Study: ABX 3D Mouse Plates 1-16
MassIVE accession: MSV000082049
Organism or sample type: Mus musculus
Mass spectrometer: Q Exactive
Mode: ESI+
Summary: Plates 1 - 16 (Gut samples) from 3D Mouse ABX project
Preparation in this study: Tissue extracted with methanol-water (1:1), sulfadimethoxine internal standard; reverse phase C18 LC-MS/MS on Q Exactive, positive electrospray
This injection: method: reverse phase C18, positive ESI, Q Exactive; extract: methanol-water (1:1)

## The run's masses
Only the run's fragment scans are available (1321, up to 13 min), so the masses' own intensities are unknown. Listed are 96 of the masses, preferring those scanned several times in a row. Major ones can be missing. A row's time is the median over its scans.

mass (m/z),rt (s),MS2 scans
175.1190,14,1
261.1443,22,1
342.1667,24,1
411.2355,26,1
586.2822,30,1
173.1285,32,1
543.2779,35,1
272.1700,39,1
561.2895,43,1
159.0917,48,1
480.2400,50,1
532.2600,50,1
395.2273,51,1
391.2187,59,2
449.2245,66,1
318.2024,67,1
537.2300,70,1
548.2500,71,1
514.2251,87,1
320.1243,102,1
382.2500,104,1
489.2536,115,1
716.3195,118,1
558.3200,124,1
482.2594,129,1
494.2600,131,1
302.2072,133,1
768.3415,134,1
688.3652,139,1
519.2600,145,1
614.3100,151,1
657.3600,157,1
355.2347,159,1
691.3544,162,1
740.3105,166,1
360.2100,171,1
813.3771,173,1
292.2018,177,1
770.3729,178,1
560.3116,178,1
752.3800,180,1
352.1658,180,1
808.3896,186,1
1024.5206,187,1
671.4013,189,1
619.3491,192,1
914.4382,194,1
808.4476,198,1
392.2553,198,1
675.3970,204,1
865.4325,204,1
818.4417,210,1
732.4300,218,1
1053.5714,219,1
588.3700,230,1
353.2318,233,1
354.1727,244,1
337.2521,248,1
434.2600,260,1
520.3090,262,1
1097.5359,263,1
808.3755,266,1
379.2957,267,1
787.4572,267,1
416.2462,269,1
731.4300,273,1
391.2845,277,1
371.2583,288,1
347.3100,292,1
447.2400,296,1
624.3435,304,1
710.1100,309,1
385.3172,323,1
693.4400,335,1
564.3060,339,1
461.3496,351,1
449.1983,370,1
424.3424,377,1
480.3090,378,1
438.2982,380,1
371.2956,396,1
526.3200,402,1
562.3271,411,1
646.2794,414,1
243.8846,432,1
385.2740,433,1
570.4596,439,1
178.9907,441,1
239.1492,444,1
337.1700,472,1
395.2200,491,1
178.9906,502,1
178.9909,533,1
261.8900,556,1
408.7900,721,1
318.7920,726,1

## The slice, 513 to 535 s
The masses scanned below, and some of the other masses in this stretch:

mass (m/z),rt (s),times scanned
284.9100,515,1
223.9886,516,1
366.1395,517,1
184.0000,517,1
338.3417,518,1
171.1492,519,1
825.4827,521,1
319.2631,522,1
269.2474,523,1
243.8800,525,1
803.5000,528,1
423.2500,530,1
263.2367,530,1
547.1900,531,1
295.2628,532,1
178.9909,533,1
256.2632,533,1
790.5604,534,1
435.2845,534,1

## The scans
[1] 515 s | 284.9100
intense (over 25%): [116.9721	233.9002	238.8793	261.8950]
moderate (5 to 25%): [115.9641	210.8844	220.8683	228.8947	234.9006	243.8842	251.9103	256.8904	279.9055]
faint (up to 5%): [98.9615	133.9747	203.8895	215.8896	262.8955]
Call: Likely inorganic or metal-containing ion.

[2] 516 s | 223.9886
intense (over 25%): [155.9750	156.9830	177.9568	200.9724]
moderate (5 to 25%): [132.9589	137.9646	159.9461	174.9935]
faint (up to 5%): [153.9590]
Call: Likely inorganic or metal-containing ion.

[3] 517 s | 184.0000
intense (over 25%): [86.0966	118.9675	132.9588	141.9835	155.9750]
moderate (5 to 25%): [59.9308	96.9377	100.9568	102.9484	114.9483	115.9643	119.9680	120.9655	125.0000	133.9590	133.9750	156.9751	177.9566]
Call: Likely inorganic or metal-containing ion.

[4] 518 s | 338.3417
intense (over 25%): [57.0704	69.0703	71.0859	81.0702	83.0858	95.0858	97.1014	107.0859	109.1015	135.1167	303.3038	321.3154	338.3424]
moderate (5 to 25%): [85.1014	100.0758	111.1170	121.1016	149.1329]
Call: Ion C22H44NO+, likely [M+H]+ of C22H43NO; structure open. Likely class: Fatty Acyls.
Peak assignments: 338.3424 = precursor; 321.3154 = C22H41O+ loss of NH3; 303.3038 = C22H39+ loss of H2O + NH3; 149.1329 = C11H17+; 135.1167 = C10H15+; 121.1016 = C9H13+; 111.1170 = C8H15+; 109.1015 = C8H13+; 107.0859 = C8H11+; 100.0758 = C5H10NO+; 97.1014 = C7H13+; 95.0858 = C7H11+; 85.1014 = C6H13+; 83.0858 = C6H11+; 81.0702 = C6H9+; 71.0859 = C5H11+; 69.0703 = C5H9+; 57.0704 = C4H9+

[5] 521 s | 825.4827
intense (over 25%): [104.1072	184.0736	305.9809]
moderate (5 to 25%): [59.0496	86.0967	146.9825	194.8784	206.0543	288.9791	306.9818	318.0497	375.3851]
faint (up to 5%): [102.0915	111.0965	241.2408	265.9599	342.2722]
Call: Small ions: 104.1072 C5H14NO+, 86.0967 C5H12N+, 59.0496 C3H7O+. Often a marker: 104.1072 (choline); isomers are possible.

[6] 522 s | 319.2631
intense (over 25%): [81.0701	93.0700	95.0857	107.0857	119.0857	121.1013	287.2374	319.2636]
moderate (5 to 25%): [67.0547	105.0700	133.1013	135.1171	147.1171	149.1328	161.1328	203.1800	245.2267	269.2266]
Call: A weak lead: FA 20:3;O methyl ester, C21H36O3, [M+H-H2O]+.
Peak assignments: 319.2636 = precursor; 287.2374 = C20H31O+ loss of CH4O; 269.2266 = C20H29+; 245.2267 = C18H29+ loss of C3H6O2; 203.1800 = C15H23+; 161.1328 = C12H17+; 149.1328 = C11H17+; 147.1171 = C11H15+; 135.1171 = C10H15+; 133.1013 = C10H13+; 121.1013 = C9H13+; 119.0857 = C9H11+; 107.0857 = C8H11+; 105.0700 = C8H9+; 95.0857 = C7H11+; 93.0700 = C7H9+; 81.0701 = C6H9+; 67.0547 = C5H7+

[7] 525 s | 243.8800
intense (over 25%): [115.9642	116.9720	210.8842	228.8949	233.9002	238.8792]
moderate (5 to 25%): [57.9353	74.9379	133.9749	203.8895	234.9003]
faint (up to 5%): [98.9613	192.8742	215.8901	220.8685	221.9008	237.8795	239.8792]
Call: Likely inorganic or metal-containing ion.

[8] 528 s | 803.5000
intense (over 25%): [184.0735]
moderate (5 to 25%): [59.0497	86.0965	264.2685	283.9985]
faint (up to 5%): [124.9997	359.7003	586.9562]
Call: Small ions: 86.0965 C5H12N+, 59.0497 C3H7O+.

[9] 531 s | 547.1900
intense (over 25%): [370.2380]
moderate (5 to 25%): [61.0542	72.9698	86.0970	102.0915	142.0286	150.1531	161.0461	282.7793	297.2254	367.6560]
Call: Small ions: 102.0915 C5H12NO+, 86.0970 C5H12N+.

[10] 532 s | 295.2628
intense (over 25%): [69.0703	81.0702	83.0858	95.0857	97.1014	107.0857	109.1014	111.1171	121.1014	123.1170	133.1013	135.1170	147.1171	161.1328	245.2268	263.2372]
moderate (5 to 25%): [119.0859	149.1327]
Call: A weak lead: FA 18:1;O methyl ester, C19H36O3, [M+H-H2O]+.
Peak assignments: 263.2372 = C18H31O+ loss of CH4O; 245.2268 = C18H29+; 161.1328 = C12H17+; 149.1327 = C11H17+; 147.1171 = C11H15+; 135.1170 = C10H15+; 133.1013 = C10H13+; 123.1170 = C9H15+; 121.1014 = C9H13+; 119.0859 = C9H11+; 111.1171 = C8H15+; 109.1014 = C8H13+; 107.0857 = C8H11+; 97.1014 = C7H13+; 95.0857 = C7H11+; 83.0858 = C6H11+; 81.0702 = C6H9+; 69.0703 = C5H9+

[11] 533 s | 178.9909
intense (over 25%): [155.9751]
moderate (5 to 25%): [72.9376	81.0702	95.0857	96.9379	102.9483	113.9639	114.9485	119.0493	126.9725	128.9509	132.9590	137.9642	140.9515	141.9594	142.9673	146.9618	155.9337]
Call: Likely inorganic or metal-containing ion.

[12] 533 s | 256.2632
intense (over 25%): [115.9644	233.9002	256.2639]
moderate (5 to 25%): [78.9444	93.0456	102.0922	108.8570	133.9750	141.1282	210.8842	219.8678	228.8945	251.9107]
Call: Ion formula probably C16H34NO+. A better scan would help confirm this. Much of the strong signal is not assigned to this ion.

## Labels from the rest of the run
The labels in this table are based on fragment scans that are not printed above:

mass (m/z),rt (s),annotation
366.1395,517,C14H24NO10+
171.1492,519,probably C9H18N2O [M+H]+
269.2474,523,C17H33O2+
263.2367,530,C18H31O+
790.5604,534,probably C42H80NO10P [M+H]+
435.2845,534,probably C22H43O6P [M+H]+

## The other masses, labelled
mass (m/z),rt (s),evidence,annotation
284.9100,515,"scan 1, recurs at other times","probably an inorganic or metal-containing ion (perhaps background, or a peak's tail)"
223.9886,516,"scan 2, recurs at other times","probably an inorganic or metal-containing ion (perhaps background, or a peak's tail)"
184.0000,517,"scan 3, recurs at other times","probably an inorganic or metal-containing ion (perhaps background, or a peak's tail)"
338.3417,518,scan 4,probably C22H43NO [M+H]+
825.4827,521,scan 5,unknown
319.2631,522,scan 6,"tentatively FA 20:3;O methyl ester, C21H36O3 [M+H-H2O]+"
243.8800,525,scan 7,probably an inorganic or metal-containing ion
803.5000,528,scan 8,unknown
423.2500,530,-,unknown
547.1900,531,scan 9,unknown
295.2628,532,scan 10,"tentatively FA 18:1;O methyl ester, C19H36O3 [M+H-H2O]+"
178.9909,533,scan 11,probably an inorganic or metal-containing ion
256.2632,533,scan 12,tentatively C16H34NO+ (the spectrum may be mixed)